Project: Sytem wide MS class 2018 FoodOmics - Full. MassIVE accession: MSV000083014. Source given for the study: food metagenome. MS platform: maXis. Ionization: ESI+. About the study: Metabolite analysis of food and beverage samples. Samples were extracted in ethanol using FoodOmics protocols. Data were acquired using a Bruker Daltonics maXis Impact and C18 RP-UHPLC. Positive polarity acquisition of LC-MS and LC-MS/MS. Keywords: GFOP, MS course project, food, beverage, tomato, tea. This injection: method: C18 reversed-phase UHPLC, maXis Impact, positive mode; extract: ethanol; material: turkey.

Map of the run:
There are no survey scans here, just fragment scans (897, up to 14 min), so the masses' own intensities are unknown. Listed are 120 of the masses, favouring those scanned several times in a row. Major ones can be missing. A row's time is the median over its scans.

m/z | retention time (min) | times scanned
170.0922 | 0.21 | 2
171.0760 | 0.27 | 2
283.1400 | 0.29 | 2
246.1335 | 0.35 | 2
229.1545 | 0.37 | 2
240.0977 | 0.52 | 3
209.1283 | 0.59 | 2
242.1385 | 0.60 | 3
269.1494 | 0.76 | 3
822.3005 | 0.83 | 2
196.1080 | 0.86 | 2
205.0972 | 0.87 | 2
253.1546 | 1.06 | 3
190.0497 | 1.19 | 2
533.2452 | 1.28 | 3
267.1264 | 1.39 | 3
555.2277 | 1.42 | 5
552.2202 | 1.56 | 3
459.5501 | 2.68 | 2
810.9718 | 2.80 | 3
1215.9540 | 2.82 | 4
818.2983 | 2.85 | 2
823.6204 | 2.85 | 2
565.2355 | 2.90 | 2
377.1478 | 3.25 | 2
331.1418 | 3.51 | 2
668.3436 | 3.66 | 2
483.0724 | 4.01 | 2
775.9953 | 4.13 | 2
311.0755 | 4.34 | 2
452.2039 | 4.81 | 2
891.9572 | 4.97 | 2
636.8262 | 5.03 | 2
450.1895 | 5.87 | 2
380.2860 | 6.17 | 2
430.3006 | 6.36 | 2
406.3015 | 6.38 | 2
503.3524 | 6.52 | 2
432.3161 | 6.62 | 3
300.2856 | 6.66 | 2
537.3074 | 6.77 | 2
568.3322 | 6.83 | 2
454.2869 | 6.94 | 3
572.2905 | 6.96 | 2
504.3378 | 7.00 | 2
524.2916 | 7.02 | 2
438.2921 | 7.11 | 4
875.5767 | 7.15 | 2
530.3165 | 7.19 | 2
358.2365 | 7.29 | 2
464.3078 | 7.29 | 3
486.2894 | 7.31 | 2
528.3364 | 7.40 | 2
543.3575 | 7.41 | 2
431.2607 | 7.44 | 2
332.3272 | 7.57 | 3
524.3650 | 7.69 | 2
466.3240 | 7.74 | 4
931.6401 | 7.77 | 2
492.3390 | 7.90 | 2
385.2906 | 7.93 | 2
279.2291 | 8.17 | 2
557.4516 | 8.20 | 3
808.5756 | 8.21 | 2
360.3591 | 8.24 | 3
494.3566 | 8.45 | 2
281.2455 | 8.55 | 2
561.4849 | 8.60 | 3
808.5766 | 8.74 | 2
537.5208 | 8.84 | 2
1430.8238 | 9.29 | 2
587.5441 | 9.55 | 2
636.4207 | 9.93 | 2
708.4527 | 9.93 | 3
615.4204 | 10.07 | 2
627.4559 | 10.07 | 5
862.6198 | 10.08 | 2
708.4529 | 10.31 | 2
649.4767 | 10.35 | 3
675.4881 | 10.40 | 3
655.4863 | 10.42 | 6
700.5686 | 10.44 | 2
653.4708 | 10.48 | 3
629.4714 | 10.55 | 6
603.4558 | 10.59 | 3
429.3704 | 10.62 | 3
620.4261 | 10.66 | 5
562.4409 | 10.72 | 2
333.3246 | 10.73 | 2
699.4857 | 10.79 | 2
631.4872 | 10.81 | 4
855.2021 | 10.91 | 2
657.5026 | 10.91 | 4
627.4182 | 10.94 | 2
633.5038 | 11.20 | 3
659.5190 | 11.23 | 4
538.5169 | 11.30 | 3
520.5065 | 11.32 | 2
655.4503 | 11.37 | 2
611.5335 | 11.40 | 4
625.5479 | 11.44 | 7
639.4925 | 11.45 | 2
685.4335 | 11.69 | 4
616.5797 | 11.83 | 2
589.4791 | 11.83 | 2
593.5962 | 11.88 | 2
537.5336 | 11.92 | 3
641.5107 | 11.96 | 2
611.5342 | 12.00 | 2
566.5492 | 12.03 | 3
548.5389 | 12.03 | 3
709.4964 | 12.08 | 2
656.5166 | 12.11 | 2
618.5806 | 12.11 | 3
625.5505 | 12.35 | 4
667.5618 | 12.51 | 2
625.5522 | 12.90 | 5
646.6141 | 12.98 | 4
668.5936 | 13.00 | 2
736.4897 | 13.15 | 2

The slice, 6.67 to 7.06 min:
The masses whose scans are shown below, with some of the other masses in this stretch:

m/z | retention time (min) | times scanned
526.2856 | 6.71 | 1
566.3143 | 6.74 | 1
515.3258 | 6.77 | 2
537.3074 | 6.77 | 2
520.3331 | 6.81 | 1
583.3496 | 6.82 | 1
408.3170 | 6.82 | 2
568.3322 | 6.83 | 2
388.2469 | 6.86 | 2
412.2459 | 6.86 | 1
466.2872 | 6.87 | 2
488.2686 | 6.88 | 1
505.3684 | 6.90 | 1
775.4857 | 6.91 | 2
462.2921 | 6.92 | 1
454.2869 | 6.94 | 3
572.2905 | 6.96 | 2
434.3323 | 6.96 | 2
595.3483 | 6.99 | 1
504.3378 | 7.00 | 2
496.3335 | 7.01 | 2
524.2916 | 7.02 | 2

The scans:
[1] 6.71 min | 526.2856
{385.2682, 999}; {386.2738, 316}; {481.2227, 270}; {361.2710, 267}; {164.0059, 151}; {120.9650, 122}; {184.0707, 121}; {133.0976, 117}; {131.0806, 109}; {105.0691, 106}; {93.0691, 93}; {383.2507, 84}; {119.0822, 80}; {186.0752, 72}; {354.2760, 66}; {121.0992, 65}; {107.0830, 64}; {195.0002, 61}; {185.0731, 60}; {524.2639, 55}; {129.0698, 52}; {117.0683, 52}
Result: The ion is C27H45NO7P+.

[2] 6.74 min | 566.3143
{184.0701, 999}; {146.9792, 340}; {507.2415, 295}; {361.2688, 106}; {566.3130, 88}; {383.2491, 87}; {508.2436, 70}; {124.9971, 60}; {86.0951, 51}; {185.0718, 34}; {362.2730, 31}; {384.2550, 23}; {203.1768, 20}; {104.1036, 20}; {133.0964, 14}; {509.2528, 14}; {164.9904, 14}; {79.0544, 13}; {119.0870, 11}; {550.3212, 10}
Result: The ion is C28H50NNaO7P+. Class: Glycerophospholipids.
Peak formulas, by exact mass:
  86.0951 = C5H12N+
  146.9792 = C2H5NaO4P+
  507.2415 = C25H41NaO7P+ (loss of C3H9N)
  566.3130 = C28H50NNaO7P+ (precursor)

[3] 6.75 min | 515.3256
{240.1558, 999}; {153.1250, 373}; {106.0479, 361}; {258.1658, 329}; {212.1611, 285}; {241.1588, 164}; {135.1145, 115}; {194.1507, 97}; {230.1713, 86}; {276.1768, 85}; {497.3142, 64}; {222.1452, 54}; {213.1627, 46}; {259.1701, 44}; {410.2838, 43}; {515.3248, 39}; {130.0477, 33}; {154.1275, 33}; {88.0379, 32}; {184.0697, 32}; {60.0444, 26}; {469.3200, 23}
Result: The ion is C26H47N2O8+. Class: Macrolides and analogues.
Peak formulas, by exact mass:
  106.0479 = C3H8NO3+
  135.1145 = C10H15+
  153.1250 = C10H17O+
  194.1507 = C12H20NO+
  212.1611 = C12H22NO2+
  222.1452 = C13H20NO2+
  230.1713 = C12H24NO3+
  240.1558 = C13H22NO3+
  258.1658 = C13H24NO4+
  276.1768 = C13H26NO5+
  497.3142 = C26H45N2O7+ (loss of H2O)
  515.3248 = C26H47N2O8+ (precursor)

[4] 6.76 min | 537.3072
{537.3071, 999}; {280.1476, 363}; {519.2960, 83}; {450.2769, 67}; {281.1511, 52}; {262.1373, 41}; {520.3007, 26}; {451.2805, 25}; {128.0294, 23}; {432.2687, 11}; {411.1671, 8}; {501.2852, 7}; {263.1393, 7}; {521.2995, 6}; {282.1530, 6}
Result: The ion is C26H46N2NaO8+. Class: Macrolides and analogues.
Peak formulas, by exact mass:
  128.0294 = C3H7NNaO3+
  262.1373 = C13H21NNaO3+
  280.1476 = C13H23NNaO4+
  519.2960 = C26H44N2NaO7+ (loss of H2O)
  537.3071 = C26H46N2NaO8+ (precursor)

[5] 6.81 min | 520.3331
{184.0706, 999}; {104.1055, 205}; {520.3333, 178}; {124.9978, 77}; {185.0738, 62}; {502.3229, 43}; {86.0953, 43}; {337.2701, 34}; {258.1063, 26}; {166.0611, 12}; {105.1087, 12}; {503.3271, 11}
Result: A weak lead: LPC 18:2, C26H50NO7P, [M+H]+.
Peak formulas, by exact mass:
  86.0953 = C5H12N+
  104.1055 = C5H14NO+
  124.9978 = C2H6O4P+
  184.0706 = C5H15NO4P+
  502.3229 = C26H49NO6P+ (loss of H2O)
  520.3333 = C26H51NO7P+ (precursor)

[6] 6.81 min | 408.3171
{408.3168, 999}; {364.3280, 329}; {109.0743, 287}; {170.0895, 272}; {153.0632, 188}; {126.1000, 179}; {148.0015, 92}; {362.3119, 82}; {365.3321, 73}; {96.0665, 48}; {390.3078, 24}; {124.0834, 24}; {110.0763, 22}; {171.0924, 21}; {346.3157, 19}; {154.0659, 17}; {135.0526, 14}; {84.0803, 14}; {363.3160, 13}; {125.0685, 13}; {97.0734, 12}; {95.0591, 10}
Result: Likely formula C23H41N3O3 ([M+H]+, ion C23H42N3O3+).
Chance of each structure for C23H41N3O3 [M+H]+:
  CCCCCCCCCCCCCCCC(=O)NC(Cc1cncn1C)C(=O)O (in silico) (22%)
  other (78%)
Peak formulas, by exact mass:
  84.0803 = C5H10N+
  109.0743 = C6H9N2+
  126.1000 = C6H12N3+
  135.0526 = C7H7N2O+
  153.0632 = C7H9N2O2+
  170.0895 = C7H12N3O2+
  362.3119 = C22H40N3O+ (loss of CH2O2)
  364.3280 = C22H42N3O+ (loss of CO2)
  390.3078 = C23H40N3O2+ (loss of H2O)
  408.3168 = C23H42N3O3+ (precursor)

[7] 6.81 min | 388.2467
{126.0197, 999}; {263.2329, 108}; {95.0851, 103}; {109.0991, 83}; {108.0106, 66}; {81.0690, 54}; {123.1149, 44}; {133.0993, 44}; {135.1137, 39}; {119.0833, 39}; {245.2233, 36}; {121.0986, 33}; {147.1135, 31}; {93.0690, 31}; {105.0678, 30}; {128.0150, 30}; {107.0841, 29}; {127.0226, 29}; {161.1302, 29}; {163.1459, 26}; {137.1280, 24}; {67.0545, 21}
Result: Likely the lipid FA 18:2 amide of taurine (C20H37NO4S, [M+H]+).
Peak formulas, by exact mass:
  81.0690 = C6H9+
  95.0851 = C7H11+
  108.0106 = C2H6NO2S+
  109.0991 = C8H13+
  123.1149 = C9H15+
  126.0197 = C2H8NO3S+
  133.0993 = C10H13+
  263.2329 = C18H31O+

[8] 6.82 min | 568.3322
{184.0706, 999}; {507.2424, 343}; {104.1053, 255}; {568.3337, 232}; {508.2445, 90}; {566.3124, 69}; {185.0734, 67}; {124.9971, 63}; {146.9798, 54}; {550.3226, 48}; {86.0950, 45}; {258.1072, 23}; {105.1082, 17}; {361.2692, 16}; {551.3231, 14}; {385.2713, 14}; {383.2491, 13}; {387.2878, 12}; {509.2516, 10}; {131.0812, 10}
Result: Likely the lipid LPC 22:6 (C30H50NO7P, [M+H]+).
Peak formulas, by exact mass:
  86.0950 = C5H12N+
  104.1053 = C5H14NO+
  124.9971 = C2H6O4P+
  184.0706 = C5H15NO4P+
  550.3226 = C30H49NO6P+ (loss of H2O)
  568.3337 = C30H51NO7P+ (precursor)

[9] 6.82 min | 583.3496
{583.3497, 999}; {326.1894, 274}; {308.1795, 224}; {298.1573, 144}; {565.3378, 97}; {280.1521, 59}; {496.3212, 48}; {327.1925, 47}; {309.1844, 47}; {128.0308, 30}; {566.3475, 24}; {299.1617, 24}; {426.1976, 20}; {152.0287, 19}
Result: Likely formula C28H52N2O9 ([M+Na]+, ion C28H52N2NaO9+).
Peak formulas, by exact mass:
  128.0308 = C3H7NNaO3+
  308.1795 = C15H27NNaO4+
  326.1894 = C15H29NNaO5+
  565.3378 = C28H50N2NaO8+ (loss of H2O)
  583.3497 = C28H52N2NaO9+ (precursor)

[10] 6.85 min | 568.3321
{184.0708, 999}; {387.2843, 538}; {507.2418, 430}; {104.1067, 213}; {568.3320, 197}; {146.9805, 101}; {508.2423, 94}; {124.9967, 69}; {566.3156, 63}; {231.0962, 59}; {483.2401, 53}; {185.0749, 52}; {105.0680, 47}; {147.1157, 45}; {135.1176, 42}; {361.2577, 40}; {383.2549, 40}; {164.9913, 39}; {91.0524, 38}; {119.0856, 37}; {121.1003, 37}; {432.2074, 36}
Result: Likely the lipid LPC 22:6 (C30H50NO7P, [M+H]+).
Peak formulas, by exact mass:
  104.1067 = C5H14NO+
  105.0680 = C8H9+
  147.1157 = C11H15+
  184.0708 = C5H15NO4P+
  231.0962 = C7H20O6P+
  387.2843 = C25H39O3+
  568.3320 = C30H51NO7P+ (precursor)

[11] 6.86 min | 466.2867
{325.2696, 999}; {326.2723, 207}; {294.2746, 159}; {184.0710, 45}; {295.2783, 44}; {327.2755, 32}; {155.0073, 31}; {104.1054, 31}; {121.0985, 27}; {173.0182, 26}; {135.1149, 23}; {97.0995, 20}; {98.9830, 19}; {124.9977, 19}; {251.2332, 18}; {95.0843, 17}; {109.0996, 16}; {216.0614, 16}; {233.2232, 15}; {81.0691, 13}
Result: A weak lead: LPE 17:1, C22H44NO7P, [M+H]+.
Peak formulas, by exact mass:
  184.0710 = C5H15NO4P+
  294.2746 = C19H36NO+
  325.2696 = C20H37O3+

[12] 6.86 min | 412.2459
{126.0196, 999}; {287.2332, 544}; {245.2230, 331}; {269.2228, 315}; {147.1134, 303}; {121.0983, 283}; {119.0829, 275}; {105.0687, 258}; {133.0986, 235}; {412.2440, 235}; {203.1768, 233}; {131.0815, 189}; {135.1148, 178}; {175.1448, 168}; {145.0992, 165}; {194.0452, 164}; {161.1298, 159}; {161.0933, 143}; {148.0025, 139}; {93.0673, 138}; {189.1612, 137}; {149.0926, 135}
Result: A weak lead: FA 20:4 amide of taurine, C22H37NO4S, [M+H]+.
Peak formulas, by exact mass:
  105.0687 = C8H9+
  119.0829 = C9H11+
  126.0196 = C2H8NO3S+
  133.0986 = C10H13+
  135.1148 = C10H15+
  145.0992 = C11H13+
  161.0933 = C11H13O+
  161.1298 = C12H17+
  175.1448 = C13H19+
  189.1612 = C14H21+
  194.0452 = C6H12NO4S+
  203.1768 = C15H23+
  245.2230 = C18H29+
  269.2228 = C20H29+
  287.2332 = C20H31O+
  412.2440 = C22H38NO4S+ (precursor)

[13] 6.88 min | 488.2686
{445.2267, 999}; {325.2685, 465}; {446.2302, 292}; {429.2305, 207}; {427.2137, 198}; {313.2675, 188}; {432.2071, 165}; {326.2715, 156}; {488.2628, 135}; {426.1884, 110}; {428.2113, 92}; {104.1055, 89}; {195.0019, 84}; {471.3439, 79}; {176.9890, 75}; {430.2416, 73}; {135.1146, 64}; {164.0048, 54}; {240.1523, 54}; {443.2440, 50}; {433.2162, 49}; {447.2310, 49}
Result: Elutes with scan 11, and the two masses fit one molecule, C22H44NO7P, as [M+H]+ there and [M+Na]+ here. The ion is then C22H44NNaO7P+.
Peak formulas, by exact mass:
  104.1055 = C5H14NO+
  428.2113 = C19H36NNaO6P+ (loss of C3H8O)
  429.2305 = C20H39NaO6P+ (loss of C2H5NO)
  432.2071 = C18H36NNaO7P+ (loss of C4H8)
  445.2267 = C20H39NaO7P+ (loss of C2H5N)

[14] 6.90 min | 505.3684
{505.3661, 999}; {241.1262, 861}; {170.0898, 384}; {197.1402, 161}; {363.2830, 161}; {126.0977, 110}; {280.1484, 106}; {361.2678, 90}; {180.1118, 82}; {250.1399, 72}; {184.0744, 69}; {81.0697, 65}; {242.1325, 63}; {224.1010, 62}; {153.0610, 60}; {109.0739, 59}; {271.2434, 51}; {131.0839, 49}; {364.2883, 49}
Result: [M+H]+ of C28H48N4O4; a weak lead is CCCCCCCCC=CCCCCCCCC(=O)NCCC(=O)NC(Cc1cncn1C)C(=O)O or something close to it. Class: Carboxylic acids and derivatives.
Peak formulas, by exact mass:
  81.0697 = C6H9+
  109.0739 = C6H9N2+
  131.0839 = C10H11+
  170.0898 = C7H12N3O2+
  180.1118 = C9H14N3O+
  224.1010 = C10H14N3O3+
  241.1262 = C10H17N4O3+
  361.2678 = C23H37O3+
  363.2830 = C23H39O3+
  505.3661 = C28H49N4O4+ (precursor)

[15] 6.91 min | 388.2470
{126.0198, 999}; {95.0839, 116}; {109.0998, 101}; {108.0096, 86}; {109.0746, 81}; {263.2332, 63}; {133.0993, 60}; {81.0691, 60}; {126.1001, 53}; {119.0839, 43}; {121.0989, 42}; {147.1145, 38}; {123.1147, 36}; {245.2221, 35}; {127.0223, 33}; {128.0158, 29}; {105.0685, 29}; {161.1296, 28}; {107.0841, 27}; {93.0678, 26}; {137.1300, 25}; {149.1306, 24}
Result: Likely the lipid FA 18:2 amide of taurine (C20H37NO4S, [M+H]+).
Peak formulas, by exact mass:
  81.0691 = C6H9+
  95.0839 = C7H11+
  108.0096 = C2H6NO2S+
  109.0998 = C8H13+
  119.0839 = C9H11+
  121.0989 = C9H13+
  126.0198 = C2H8NO3S+
  133.0993 = C10H13+
  263.2332 = C18H31O+

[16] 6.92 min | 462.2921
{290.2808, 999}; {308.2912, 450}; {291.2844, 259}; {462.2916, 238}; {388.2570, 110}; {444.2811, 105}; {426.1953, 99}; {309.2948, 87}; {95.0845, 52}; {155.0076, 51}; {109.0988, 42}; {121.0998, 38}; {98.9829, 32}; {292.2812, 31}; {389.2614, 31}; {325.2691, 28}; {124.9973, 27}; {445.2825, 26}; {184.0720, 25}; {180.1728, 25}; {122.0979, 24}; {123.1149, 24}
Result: Likely the lipid LPE O-18:3 (C23H44NO6P, [M+H]+).
Peak formulas, by exact mass:
  95.0845 = C7H11+
  109.0988 = C8H13+
  155.0076 = C3H8O5P+
  290.2808 = C20H36N+
  308.2912 = C20H38NO+
  388.2570 = C20H39NO4P+ (loss of C3H6O2)
  444.2811 = C23H43NO5P+ (loss of H2O)
  462.2916 = C23H45NO6P+ (precursor)

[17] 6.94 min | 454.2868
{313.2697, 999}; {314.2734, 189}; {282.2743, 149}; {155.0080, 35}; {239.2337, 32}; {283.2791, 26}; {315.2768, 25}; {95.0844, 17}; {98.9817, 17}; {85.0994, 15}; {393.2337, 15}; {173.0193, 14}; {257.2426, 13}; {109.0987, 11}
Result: A weak lead: LPE 16:0, C21H44NO7P, [M+H]+. A better scan would help confirm this.
Peak formulas, by exact mass:
  282.2743 = C18H36NO+
  313.2697 = C19H37O3+

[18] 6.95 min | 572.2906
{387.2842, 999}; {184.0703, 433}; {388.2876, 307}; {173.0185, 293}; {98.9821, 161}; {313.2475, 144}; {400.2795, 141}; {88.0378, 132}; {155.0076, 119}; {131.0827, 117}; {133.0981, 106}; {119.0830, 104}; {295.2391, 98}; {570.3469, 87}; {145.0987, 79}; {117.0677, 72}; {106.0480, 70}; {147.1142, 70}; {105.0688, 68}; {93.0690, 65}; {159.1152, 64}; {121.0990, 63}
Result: A weak lead: LPS 22:5, C28H46NO9P, [M+H]+. A better scan would help confirm this.
Peak formulas, by exact mass:
  88.0378 = C3H6NO2+
  93.0690 = C7H9+
  98.9821 = H4O4P+
  105.0688 = C8H9+
  106.0480 = C3H8NO3+
  117.0677 = C9H9+
  119.0830 = C9H11+
  121.0990 = C9H13+
  131.0827 = C10H11+
  145.0987 = C11H13+
  147.1142 = C11H15+
  155.0076 = C3H8O5P+
  159.1152 = C12H15+
  173.0185 = C3H10O6P+
  184.0703 = C5H15NO4P+
  313.2475 = C22H33O+
  387.2842 = C25H39O3+

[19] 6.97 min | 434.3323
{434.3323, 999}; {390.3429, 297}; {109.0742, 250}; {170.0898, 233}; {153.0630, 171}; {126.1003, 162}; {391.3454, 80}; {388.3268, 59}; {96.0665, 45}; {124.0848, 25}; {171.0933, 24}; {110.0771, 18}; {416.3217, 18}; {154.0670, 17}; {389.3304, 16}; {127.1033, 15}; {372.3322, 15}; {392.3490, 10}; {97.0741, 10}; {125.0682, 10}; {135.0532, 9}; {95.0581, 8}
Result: Likely formula C25H43N3O3 ([M+H]+, ion C25H44N3O3+). Class: Carboxylic acids and derivatives.
Peak formulas, by exact mass:
  109.0742 = C6H9N2+
  124.0848 = C6H10N3+
  126.1003 = C6H12N3+
  153.0630 = C7H9N2O2+
  170.0898 = C7H12N3O2+
  372.3322 = C24H42N3+ (loss of CH2O3)
  388.3268 = C24H42N3O+ (loss of CH2O2)
  390.3429 = C24H44N3O+ (loss of CO2)
  416.3217 = C25H42N3O2+ (loss of H2O)
  434.3323 = C25H44N3O3+ (precursor)

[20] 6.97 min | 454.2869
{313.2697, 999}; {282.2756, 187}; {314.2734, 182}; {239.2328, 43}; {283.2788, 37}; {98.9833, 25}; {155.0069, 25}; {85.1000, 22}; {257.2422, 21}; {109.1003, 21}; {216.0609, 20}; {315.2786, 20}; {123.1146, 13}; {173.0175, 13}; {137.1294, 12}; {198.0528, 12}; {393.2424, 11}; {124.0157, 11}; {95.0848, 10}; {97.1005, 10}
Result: Likely the lipid LPE 16:0 (C21H44NO7P, [M+H]+).
Peak formulas, by exact mass:
  239.2328 = C16H31O+
  282.2756 = C18H36NO+
  313.2697 = C19H37O3+

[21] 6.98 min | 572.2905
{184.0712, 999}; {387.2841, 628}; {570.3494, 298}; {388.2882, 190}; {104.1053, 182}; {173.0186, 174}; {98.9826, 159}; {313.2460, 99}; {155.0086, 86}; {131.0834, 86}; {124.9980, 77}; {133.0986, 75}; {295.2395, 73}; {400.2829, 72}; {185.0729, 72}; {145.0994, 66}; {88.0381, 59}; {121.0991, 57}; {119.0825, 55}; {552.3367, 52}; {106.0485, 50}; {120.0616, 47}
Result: A weak lead: LPS 22:5, C28H46NO9P, [M+H]+.
Peak formulas, by exact mass:
  88.0381 = C3H6NO2+
  98.9826 = H4O4P+
  104.1053 = C5H14NO+
  106.0485 = C3H8NO3+
  121.0991 = C9H13+
  124.9980 = C2H6O4P+
  131.0834 = C10H11+
  133.0986 = C10H13+
  145.0994 = C11H13+
  155.0086 = C3H8O5P+
  173.0186 = C3H10O6P+
  184.0712 = C5H15NO4P+
  387.2841 = C25H39O3+
  400.2829 = C25H38NO3+

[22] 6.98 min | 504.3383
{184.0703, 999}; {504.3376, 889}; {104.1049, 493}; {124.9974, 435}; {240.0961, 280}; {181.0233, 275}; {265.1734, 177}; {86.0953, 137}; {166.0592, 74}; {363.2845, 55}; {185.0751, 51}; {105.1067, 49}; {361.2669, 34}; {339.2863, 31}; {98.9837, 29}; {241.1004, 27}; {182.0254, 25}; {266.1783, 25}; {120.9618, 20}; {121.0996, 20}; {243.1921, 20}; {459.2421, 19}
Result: A weak lead: LPC O-18:3, C26H50NO6P, [M+H]+.
Peak formulas, by exact mass:
  86.0953 = C5H12N+
  104.1049 = C5H14NO+
  124.9974 = C2H6O4P+
  181.0233 = C5H10O5P+
  184.0703 = C5H15NO4P+
  240.0961 = C8H19NO5P+
  363.2845 = C23H39O3+
  504.3376 = C26H51NO6P+ (precursor)

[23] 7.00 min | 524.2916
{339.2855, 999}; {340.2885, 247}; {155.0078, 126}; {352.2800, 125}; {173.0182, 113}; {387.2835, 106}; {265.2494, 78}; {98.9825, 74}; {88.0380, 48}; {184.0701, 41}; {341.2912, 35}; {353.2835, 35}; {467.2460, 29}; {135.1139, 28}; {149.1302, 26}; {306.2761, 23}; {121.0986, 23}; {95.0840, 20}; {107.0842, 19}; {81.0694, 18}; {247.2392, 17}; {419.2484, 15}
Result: A weak lead: LPS 18:1, C24H46NO9P, [M+H]+.
Peak formulas, by exact mass:
  88.0380 = C3H6NO2+
  98.9825 = H4O4P+
  155.0078 = C3H8O5P+
  173.0182 = C3H10O6P+
  184.0701 = C5H15NO4P+
  265.2494 = C18H33O+
  339.2855 = C21H39O3+
  352.2800 = C21H38NO3+

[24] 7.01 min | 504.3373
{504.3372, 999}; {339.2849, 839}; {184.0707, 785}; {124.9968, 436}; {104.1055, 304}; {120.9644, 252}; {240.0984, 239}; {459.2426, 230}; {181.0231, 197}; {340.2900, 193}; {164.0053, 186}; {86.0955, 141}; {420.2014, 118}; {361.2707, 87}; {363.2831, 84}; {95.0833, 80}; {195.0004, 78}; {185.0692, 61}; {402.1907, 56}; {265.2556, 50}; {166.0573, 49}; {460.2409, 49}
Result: A weak lead: LPC O-18:3, C26H50NO6P, [M+H]+. A better scan would help confirm this.
Peak formulas, by exact mass:
  86.0955 = C5H12N+
  95.0833 = C7H11+
  104.1055 = C5H14NO+
  181.0231 = C5H10O5P+
  184.0707 = C5H15NO4P+
  339.2849 = C21H39O3+
  361.2707 = C23H37O3+
  363.2831 = C23H39O3+
  504.3372 = C26H51NO6P+ (precursor)

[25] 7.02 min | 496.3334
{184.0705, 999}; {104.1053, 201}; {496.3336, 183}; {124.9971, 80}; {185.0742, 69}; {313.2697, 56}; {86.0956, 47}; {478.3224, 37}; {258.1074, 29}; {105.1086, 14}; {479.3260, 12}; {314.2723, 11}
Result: The ion is C24H51NO7P+. Class: Glycerophospholipids.
Peak formulas, by exact mass:
  86.0956 = C5H12N+
  104.1053 = C5H14NO+
  124.9971 = C2H6O4P+
  184.0705 = C5H15NO4P+
  313.2697 = C19H37O3+
  496.3336 = C24H51NO7P+ (precursor)

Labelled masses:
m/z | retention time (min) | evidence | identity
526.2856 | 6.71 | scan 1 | probably C27H45NO7P+
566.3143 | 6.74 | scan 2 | C28H50NNaO7P+
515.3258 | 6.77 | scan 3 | C26H47N2O8+
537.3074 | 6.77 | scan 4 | C26H46N2NaO8+
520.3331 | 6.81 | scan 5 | tentatively LPC 18:2, C26H50NO7P [M+H]+
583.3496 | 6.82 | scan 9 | probably C28H52N2O9 [M+Na]+
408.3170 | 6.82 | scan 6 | probably C23H41N3O3 [M+H]+
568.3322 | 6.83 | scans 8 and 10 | likely LPC 22:6, C30H50NO7P [M+H]+
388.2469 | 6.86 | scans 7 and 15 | likely FA 18:2 amide of taurine, C20H37NO4S [M+H]+
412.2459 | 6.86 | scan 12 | tentatively FA 20:4 amide of taurine, C22H37NO4S [M+H]+
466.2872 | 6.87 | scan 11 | tentatively LPE 17:1, C22H44NO7P [M+H]+
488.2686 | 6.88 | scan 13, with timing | probably [M+Na]+ of the molecule that gives 466.2872 (tentatively LPE 17:1)
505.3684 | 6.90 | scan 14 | tentatively CCCCCCCCC=CCCCCCCCC(=O)NCCC(=O)NC(Cc1cncn1C)C(=O)O or an isomer, C28H48N4O4 [M+H]+
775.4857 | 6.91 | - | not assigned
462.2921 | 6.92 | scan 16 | likely LPE O-18:3, C23H44NO6P [M+H]+
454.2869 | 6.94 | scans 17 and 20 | likely LPE 16:0, C21H44NO7P [M+H]+
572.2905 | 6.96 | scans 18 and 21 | tentatively LPS 22:5, C28H46NO9P [M+H]+
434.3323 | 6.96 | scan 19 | probably C25H43N3O3 [M+H]+
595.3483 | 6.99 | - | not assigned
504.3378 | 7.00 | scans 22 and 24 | tentatively LPC O-18:3, C26H50NO6P [M+H]+
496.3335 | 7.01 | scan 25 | C24H51NO7P+
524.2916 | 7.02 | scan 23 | tentatively LPS 18:1, C24H46NO9P [M+H]+

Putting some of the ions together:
- At 6.87 min, 2 masses probably come from one molecule, tentatively LPE 17:1 (C22H44NO7P): 466.2872 [M+H]+ and 488.2686 [M+Na]+.